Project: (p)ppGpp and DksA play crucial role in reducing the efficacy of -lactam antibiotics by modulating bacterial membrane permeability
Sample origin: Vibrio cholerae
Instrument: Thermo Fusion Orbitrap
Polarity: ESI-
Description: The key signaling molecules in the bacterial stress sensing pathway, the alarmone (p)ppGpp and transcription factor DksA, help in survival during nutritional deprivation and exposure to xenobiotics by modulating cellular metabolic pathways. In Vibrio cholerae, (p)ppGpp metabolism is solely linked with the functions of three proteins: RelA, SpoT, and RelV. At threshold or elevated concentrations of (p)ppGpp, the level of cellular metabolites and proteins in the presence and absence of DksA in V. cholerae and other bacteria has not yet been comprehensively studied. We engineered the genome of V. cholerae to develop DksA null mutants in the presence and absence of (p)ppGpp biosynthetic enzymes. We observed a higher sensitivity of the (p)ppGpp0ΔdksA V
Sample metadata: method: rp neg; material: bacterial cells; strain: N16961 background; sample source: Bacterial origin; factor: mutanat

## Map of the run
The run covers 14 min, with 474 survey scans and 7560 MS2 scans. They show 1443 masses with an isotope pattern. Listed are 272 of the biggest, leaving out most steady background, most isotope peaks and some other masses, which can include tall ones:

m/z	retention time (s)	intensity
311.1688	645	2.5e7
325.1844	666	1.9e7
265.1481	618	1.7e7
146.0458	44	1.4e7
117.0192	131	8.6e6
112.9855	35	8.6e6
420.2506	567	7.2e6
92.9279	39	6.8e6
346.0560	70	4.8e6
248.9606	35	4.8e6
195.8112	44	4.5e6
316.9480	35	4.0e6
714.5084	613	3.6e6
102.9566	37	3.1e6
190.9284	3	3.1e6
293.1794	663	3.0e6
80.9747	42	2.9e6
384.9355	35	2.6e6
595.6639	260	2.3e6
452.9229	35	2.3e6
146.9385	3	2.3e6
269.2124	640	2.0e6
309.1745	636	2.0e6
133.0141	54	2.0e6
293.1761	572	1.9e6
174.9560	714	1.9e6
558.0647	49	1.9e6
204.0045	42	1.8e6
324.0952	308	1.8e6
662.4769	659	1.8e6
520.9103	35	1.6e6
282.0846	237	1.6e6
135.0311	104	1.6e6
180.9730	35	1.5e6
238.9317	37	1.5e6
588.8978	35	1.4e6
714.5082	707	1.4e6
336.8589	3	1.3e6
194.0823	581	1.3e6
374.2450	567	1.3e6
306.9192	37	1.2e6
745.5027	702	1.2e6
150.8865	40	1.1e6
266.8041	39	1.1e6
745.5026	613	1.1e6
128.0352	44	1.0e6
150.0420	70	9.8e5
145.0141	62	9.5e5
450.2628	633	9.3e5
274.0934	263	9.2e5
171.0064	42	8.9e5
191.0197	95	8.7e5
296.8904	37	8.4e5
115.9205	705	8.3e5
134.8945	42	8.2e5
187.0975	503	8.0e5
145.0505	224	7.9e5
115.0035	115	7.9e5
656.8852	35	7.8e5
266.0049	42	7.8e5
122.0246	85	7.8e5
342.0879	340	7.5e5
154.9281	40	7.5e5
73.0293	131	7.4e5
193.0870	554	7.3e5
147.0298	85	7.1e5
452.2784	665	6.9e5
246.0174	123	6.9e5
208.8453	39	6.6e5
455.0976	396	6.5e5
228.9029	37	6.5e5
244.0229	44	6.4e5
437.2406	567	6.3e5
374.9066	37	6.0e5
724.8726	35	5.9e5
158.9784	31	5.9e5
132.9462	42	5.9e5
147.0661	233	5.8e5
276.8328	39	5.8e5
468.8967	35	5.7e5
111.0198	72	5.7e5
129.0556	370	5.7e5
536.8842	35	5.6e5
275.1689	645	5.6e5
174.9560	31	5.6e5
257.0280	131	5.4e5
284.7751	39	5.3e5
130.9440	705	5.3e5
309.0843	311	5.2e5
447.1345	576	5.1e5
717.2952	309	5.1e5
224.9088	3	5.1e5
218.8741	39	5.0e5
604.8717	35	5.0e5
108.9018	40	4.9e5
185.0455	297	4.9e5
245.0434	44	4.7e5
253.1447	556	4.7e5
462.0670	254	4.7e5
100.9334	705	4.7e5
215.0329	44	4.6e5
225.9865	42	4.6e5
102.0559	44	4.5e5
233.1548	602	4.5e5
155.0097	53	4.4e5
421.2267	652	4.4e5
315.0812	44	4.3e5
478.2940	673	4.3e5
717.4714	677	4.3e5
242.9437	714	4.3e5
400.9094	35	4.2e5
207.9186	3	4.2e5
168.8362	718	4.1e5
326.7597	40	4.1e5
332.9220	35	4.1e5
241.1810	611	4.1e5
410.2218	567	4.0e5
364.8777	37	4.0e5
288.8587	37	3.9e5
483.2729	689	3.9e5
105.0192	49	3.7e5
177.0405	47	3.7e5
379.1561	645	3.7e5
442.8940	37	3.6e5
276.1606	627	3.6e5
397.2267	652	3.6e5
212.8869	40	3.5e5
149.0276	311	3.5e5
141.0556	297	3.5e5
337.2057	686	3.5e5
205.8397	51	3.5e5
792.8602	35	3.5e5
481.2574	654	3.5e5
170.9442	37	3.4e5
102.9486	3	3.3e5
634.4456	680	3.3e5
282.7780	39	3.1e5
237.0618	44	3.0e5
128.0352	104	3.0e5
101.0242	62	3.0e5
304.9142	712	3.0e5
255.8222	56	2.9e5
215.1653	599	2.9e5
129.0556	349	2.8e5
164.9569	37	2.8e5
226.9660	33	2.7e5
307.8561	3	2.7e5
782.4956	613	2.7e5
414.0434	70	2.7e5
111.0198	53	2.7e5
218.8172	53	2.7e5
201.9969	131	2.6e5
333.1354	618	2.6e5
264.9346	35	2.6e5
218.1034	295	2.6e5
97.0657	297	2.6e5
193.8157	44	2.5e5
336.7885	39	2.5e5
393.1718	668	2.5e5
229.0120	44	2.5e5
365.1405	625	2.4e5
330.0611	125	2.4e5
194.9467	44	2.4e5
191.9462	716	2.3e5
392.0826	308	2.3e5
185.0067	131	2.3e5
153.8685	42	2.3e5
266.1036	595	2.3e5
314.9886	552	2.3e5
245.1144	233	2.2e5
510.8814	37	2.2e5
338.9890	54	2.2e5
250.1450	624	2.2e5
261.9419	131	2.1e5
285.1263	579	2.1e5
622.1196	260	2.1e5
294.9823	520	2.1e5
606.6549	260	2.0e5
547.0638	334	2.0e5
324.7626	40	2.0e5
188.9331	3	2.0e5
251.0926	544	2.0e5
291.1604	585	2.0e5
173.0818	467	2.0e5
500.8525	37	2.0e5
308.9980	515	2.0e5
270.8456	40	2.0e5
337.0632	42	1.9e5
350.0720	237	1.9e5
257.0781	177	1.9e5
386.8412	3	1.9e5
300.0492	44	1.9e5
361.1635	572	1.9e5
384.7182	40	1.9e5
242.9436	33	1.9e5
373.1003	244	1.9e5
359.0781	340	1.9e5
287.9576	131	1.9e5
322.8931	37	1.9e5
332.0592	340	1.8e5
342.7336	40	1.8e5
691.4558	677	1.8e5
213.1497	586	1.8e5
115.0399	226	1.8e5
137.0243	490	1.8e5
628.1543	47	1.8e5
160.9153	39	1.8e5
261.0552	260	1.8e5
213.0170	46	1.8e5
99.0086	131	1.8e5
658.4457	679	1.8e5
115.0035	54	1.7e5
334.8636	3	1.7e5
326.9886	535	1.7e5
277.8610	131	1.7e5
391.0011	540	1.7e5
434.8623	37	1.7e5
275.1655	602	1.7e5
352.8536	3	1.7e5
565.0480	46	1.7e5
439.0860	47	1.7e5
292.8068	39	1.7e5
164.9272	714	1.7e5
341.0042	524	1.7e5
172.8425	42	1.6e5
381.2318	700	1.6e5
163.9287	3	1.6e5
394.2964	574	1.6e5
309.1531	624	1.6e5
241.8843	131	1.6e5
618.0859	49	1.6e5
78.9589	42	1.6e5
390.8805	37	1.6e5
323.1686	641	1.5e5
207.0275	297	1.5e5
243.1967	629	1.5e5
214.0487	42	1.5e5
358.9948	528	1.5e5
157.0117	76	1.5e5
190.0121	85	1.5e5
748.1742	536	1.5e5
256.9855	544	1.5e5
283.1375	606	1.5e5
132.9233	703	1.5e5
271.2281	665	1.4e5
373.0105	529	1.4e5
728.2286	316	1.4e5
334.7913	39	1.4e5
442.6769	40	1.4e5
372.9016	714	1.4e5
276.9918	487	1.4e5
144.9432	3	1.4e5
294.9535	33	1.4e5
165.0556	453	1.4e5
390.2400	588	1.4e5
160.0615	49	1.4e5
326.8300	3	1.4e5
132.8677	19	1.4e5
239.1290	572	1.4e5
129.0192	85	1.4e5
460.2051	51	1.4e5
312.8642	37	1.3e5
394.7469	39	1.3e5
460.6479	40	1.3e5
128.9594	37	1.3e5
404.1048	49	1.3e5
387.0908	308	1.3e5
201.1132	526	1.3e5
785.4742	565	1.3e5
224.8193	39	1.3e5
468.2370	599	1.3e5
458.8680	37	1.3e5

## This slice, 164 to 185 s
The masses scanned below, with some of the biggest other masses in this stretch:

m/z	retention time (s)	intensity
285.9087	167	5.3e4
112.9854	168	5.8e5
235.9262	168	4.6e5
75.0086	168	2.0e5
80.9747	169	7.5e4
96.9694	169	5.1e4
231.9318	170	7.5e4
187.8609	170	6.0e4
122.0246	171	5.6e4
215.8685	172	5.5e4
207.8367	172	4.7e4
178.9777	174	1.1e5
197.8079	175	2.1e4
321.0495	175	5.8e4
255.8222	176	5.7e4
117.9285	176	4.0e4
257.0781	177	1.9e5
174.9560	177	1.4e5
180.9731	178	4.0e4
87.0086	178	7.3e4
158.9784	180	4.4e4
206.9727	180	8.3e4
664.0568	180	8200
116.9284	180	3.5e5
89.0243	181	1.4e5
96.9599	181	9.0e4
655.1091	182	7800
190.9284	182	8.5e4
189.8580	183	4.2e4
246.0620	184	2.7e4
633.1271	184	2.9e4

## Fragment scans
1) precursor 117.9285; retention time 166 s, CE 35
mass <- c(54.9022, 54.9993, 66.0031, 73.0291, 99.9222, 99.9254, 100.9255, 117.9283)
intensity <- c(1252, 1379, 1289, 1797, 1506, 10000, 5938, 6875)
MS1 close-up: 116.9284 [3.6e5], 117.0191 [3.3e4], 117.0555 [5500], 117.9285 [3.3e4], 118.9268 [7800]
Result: Likely inorganic or metal-containing ion. Confidence 0.80.

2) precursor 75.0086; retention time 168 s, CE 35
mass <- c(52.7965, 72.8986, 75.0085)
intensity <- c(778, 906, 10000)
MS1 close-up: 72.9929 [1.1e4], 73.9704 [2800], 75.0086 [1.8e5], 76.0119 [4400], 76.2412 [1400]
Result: Best ion formula, uncertain: C2H3O3-. A better scan would help confirm this.

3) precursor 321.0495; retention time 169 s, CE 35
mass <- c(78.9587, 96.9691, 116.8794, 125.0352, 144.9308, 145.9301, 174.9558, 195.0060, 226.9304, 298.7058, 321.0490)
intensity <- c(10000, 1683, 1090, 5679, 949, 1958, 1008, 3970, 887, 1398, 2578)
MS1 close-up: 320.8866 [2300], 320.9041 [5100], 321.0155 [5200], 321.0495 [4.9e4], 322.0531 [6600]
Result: Ion formula C10H14N2O8P-; adduct and structure open. Confidence 1.00.
Assigned peaks:
78.9587 = O3P-
96.9691 = H2O4P-
125.0352 = C5H5N2O2- (C5H9O6P lost)
195.0060 = C5H8O6P- (C5H6N2O2 lost)
321.0490 = precursor

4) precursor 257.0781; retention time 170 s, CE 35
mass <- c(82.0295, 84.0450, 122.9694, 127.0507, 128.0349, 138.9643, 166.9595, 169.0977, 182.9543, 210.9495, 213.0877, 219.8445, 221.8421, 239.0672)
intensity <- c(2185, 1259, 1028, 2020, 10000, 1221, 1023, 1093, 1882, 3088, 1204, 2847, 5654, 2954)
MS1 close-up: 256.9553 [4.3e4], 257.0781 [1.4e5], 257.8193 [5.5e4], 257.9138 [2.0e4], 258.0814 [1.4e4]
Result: Ion formula C10H13N2O6-; adduct and structure open. Confidence 1.00. Class: Carboxylic acids and derivatives.
Assigned peaks:
82.0295 = C4H4NO- (C6H9NO5 lost)
84.0450 = C4H6NO- (C6H7NO5 lost)
127.0507 = C5H7N2O2- (C5H6O4 lost)
128.0349 = C5H6NO3- (C5H7NO3 lost)
169.0977 = C8H13N2O2- (C2O4 lost)
213.0877 = C9H13N2O4- (CO2 lost)
239.0672 = C10H11N2O5- (H2O lost)

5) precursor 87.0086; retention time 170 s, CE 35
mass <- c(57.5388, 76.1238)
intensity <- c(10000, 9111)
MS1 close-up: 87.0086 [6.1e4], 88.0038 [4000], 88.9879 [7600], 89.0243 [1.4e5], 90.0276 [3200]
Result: Ion formula C3H3O3-; adduct and structure open. May be an in-source fragment. Some main peaks are unassigned, so the spectrum may be mixed.

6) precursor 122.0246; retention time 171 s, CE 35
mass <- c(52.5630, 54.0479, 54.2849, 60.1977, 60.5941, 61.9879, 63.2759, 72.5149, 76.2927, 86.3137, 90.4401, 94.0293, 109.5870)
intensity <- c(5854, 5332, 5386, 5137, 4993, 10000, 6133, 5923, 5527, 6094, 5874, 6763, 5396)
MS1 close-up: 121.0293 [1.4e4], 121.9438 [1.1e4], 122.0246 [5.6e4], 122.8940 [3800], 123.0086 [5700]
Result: Best ion formula, uncertain: C6H4NO2-. A better scan would help confirm this. Some main peaks are unassigned, so the spectrum may be mixed.

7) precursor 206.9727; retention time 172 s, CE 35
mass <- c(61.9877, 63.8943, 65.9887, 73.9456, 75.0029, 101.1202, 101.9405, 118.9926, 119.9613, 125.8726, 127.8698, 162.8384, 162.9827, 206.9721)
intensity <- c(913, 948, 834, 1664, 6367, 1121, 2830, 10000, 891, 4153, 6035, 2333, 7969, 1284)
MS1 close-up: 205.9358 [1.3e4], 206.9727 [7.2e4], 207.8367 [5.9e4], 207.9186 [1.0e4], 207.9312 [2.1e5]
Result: Likely inorganic or metal-containing ion. Confidence 0.80.

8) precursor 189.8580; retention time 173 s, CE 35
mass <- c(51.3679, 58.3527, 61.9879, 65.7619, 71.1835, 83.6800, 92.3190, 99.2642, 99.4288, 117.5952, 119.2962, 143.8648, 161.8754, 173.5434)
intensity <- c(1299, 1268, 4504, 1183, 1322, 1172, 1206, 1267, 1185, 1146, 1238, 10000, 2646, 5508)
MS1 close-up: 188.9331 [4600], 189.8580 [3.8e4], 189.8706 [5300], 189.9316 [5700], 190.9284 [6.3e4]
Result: Likely inorganic or metal-containing ion. A better scan would help confirm this. Confidence 0.78.

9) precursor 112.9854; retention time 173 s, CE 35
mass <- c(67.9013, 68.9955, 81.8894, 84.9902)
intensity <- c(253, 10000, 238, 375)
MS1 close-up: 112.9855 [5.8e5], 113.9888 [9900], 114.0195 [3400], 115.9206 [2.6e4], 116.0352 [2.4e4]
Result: Tentatively Trifluoroacetic acid, O=C(O)C(F)(F)F (C2HF3O2, [M-H]-). Confidence 0.60.
Candidates for C2HF3O2 [M-H]-, with the chance of each:
Trifluoroacetic acid, O=C(O)C(F)(F)F: 60%
none of these: 40%
Assigned peaks:
68.9955 = CF3- (CO2 lost)

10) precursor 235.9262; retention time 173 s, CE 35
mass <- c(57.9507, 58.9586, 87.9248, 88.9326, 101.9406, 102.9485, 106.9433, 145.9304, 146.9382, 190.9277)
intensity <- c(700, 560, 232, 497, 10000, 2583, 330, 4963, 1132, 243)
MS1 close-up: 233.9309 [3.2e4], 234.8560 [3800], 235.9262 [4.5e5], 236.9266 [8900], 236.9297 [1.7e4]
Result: Likely inorganic or metal-containing ion. Confidence 0.80.

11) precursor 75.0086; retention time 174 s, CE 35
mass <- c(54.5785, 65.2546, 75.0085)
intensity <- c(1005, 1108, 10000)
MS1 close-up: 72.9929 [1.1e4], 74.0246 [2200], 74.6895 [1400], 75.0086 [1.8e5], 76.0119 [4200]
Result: Best ion formula, uncertain: C2H3O3-. A better scan would help confirm this.

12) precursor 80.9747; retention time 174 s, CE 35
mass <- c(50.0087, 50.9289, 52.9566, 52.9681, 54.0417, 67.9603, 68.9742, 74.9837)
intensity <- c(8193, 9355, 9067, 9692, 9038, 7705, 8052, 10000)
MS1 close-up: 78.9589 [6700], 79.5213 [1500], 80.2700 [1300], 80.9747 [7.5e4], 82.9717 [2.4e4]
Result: Likely inorganic or metal-containing ion. Confidence 0.65.

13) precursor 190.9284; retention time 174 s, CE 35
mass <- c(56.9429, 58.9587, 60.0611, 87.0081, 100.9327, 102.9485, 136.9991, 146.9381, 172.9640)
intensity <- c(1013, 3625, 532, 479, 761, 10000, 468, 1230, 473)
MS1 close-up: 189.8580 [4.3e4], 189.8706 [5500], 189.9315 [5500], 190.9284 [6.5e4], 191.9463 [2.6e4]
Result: Likely inorganic or metal-containing ion. Confidence 0.80.

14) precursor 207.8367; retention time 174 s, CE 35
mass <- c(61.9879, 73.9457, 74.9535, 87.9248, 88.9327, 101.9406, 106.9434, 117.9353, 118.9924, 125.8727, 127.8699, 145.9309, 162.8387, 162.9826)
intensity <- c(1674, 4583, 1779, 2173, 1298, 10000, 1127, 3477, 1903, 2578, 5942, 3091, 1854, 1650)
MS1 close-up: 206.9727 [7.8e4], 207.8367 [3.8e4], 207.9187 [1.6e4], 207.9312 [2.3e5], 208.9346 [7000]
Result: Likely inorganic or metal-containing ion. Confidence 0.80. The spectrum may be mixed.

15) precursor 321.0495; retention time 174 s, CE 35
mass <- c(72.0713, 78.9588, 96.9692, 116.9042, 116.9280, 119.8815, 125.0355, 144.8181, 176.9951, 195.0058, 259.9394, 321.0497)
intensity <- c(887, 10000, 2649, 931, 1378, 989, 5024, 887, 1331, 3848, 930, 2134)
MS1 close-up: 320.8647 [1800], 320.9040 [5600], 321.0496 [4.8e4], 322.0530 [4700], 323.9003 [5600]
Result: Thymidine 5'-monophosphate, C10H15N2O8P, [M-H]-, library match (level 2). SMILES Cc1cn(C2CC(O)C(COP(=O)(O)O)O2)c(=O)[nH]c1=O.
Assigned peaks:
78.9588 = O3P- metaphosphate
96.9692 = H2O4P- dihydrogen phosphate
125.0355 = C5H5N2O2- (piece *n1cc(C)c(=O)[nH]c1=O)
176.9951 = C5H6O5P- (C5H8N2O3 lost)
195.0058 = C5H8O6P- (piece *C1CC(O)C(COP(=O)(O)O)O1)
321.0497 = precursor

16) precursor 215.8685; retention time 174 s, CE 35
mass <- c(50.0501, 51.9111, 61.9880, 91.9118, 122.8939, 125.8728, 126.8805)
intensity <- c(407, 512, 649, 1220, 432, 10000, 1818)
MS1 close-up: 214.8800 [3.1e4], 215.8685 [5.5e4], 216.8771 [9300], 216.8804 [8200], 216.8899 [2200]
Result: Likely inorganic or metal-containing ion. Confidence 0.80.

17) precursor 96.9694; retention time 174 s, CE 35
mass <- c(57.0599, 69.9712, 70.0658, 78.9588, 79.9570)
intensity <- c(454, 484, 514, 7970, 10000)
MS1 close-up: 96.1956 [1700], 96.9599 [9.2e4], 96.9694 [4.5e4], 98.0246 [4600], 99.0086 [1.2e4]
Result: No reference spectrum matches. No confident formula. Neutral losses: H2O to 78.9588. The spectrum may be mixed.

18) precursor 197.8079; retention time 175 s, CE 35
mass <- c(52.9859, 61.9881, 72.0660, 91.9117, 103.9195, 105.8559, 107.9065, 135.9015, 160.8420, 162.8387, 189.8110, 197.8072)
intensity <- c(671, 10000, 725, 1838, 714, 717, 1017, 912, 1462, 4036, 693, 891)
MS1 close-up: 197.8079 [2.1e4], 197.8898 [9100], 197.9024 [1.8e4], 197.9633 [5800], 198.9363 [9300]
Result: Likely inorganic or metal-containing ion. A better scan would help confirm this. Confidence 0.78. The spectrum may be mixed.

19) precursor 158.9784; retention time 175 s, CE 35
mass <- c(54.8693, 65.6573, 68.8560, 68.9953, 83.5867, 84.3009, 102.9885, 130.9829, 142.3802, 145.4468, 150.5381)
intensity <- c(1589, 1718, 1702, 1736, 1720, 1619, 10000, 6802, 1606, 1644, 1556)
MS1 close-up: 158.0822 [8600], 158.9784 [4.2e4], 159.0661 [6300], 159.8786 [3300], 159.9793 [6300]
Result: Probably not a sample metabolite as such: magnesium adduct ion, MgC3H3O6-. A better scan would help confirm this. Confidence 0.84.

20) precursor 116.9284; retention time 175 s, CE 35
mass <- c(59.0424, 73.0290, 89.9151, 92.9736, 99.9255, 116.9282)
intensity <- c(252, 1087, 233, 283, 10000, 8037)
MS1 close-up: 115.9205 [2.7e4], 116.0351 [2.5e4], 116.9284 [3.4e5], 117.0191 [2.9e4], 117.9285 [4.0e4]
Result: Likely inorganic or metal-containing ion. Confidence 0.65.

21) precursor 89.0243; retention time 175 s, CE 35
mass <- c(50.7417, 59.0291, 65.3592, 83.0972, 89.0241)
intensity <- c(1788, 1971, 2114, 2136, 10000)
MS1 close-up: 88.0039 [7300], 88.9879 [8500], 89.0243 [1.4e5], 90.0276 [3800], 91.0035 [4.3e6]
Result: Best ion formula, uncertain: C3H5O3-. May be an in-source fragment.

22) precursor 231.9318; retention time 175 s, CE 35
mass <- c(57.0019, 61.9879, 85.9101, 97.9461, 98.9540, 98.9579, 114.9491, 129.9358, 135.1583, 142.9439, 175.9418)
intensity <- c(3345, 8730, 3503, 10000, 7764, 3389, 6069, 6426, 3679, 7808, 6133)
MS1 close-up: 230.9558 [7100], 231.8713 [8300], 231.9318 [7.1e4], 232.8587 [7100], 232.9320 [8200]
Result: Likely inorganic or metal-containing ion. Confidence 0.80.

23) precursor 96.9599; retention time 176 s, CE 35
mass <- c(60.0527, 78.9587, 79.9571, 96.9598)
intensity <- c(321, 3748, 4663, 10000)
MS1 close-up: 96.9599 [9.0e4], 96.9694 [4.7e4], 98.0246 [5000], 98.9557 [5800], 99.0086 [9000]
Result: Likely inorganic or metal-containing ion. A better scan would help confirm this. Confidence 0.78.

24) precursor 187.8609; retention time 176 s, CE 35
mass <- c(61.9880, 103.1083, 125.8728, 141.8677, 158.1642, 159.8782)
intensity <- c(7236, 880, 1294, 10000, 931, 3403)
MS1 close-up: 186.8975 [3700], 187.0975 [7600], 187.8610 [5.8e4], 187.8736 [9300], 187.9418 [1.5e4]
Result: Likely inorganic or metal-containing ion. A better scan would help confirm this. Confidence 0.78.

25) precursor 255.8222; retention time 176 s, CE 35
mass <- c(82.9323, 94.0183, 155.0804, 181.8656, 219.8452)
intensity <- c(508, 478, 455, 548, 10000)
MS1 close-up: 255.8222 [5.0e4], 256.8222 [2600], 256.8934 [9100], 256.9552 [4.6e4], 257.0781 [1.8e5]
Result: Likely inorganic or metal-containing ion. Confidence 0.65.

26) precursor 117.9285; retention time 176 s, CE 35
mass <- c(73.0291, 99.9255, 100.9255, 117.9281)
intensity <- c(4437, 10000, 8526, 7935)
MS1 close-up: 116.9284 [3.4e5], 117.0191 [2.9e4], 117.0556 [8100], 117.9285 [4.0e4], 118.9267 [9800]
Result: Likely inorganic or metal-containing ion. Confidence 0.80.

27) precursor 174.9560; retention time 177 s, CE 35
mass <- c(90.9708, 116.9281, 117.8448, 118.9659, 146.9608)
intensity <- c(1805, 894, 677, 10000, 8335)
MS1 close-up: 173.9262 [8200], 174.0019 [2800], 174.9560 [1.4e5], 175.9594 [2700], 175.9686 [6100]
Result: Probably not a sample metabolite as such: calcium adduct ion, CaC3H3O6-. Confidence 0.89.

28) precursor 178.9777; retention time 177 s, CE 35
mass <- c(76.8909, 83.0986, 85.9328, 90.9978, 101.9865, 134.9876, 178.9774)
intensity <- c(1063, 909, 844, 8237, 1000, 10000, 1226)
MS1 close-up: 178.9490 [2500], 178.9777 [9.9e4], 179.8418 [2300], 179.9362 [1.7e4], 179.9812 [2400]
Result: Likely inorganic or metal-containing ion. Confidence 0.65.

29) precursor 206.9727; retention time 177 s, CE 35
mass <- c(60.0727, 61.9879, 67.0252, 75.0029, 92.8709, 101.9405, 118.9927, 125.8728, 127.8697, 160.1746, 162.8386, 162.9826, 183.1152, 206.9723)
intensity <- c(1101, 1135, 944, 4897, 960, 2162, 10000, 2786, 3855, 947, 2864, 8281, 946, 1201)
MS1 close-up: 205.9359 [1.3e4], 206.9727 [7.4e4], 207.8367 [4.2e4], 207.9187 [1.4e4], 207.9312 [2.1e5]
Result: Likely inorganic or metal-containing ion. Confidence 0.80.

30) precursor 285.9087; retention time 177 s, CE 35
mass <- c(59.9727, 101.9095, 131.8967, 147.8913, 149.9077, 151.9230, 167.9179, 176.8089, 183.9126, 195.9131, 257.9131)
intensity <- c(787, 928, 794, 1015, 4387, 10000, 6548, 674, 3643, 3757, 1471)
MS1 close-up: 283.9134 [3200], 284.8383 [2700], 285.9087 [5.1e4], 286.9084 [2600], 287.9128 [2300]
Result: Likely inorganic or metal-containing ion. Confidence 0.80.

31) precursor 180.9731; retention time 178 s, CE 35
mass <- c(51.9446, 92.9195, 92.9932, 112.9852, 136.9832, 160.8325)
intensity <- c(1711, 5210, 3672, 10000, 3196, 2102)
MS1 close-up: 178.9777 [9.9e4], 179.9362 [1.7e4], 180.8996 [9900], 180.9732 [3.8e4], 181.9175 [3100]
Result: Ion formula C3HF3NaO4-; adduct and structure open. This ion alone may not settle the call. Confidence 0.94.
Assigned peaks:
112.9852 = C2F3O2- (CHNaO2 lost)
136.9832 = C2HF3NaO2- (CO2 lost)

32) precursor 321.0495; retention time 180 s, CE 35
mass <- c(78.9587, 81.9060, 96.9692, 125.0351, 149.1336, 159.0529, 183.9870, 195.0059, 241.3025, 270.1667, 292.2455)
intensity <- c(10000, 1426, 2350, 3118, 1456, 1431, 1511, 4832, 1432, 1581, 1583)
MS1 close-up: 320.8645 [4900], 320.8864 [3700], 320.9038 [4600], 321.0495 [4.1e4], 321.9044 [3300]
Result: Ion formula C10H14N2O8P-; adduct and structure open. Confidence 1.00.
Assigned peaks:
78.9587 = O3P-
96.9692 = H2O4P-
125.0351 = C5H5N2O2- (C5H9O6P lost)
195.0059 = C5H8O6P- (C5H6N2O2 lost)

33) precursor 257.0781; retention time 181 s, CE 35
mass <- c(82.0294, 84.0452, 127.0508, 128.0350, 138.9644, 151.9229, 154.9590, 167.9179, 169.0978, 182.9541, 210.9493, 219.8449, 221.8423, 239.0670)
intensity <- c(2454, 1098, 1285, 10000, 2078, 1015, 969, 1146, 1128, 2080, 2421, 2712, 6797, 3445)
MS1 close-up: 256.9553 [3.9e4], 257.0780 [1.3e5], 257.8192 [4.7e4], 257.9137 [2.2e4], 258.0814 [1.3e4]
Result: Ion formula C10H13N2O6-; adduct and structure open. Confidence 1.00.
Assigned peaks:
82.0294 = C4H4NO- (C6H9NO5 lost)
84.0452 = C4H6NO- (C6H7NO5 lost)
127.0508 = C5H7N2O2- (C5H6O4 lost)
128.0350 = C5H6NO3- (C5H7NO3 lost)
169.0978 = C8H13N2O2- (C2O4 lost)
239.0670 = C10H11N2O5- (H2O lost)

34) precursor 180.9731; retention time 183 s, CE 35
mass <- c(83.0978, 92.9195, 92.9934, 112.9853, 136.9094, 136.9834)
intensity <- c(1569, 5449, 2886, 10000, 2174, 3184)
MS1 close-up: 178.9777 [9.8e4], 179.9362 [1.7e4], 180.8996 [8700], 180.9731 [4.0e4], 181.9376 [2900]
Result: Ion formula C3HF3NaO4-; adduct and structure open. This ion alone may not settle the call. Confidence 0.92.
Assigned peaks:
112.9853 = C2F3O2- (CHNaO2 lost)
136.9834 = C2HF3NaO2- (CO2 lost)

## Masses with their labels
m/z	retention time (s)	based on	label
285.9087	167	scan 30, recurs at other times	probably an inorganic or metal-containing ion (perhaps background, or a peak's tail)
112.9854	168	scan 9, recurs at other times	tentatively Trifluoroacetic acid, C2HF3O2 [M-H]-, usually a lab contaminant (perhaps background, or a peak's tail)
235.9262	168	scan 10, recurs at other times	probably an inorganic or metal-containing ion (perhaps background, or a peak's tail)
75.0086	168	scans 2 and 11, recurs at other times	tentatively C2H3O3- (perhaps background, or a peak's tail)
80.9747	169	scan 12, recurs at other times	probably an inorganic or metal-containing ion (perhaps background, or a peak's tail)
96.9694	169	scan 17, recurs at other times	unknown (perhaps background, or a peak's tail)
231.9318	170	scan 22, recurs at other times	probably an inorganic or metal-containing ion (perhaps background, or a peak's tail)
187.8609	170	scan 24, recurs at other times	probably an inorganic or metal-containing ion (perhaps background, or a peak's tail)
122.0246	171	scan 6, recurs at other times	tentatively C6H4NO2- (the spectrum may be mixed) (perhaps background, or a peak's tail)
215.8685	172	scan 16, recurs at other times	probably an inorganic or metal-containing ion (perhaps background, or a peak's tail)
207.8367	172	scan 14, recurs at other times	probably an inorganic or metal-containing ion (perhaps background, or a peak's tail)
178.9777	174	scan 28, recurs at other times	probably an inorganic or metal-containing ion (perhaps background, or a peak's tail)
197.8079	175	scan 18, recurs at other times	probably an inorganic or metal-containing ion (perhaps background, or a peak's tail)
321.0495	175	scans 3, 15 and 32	putatively Thymidine 5'-monophosphate, C10H15N2O8P [M-H]-
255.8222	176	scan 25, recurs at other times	probably an inorganic or metal-containing ion (perhaps background, or a peak's tail)
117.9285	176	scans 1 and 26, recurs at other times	probably an inorganic or metal-containing ion (perhaps background, or a peak's tail)
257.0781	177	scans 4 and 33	C10H13N2O6-
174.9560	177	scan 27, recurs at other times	probably a calcium adduct ion (perhaps background, or a peak's tail)
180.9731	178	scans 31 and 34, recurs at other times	probably C3HF3NaO4- (perhaps background, or a peak's tail)
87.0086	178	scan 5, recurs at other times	probably C3H3O3- (the spectrum may be mixed) (perhaps background, or a peak's tail)
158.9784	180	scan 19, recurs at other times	probably a magnesium adduct ion (perhaps background, or a peak's tail)
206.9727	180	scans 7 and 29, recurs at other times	probably an inorganic or metal-containing ion (perhaps background, or a peak's tail)
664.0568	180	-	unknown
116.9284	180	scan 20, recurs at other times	probably an inorganic or metal-containing ion (perhaps background, or a peak's tail)
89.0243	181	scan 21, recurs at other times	tentatively C3H5O3- (perhaps background, or a peak's tail)
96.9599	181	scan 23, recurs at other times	probably an inorganic or metal-containing ion (perhaps background, or a peak's tail)
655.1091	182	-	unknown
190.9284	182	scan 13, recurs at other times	probably an inorganic or metal-containing ion (perhaps background, or a peak's tail)
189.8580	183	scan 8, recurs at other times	probably an inorganic or metal-containing ion (perhaps background, or a peak's tail)
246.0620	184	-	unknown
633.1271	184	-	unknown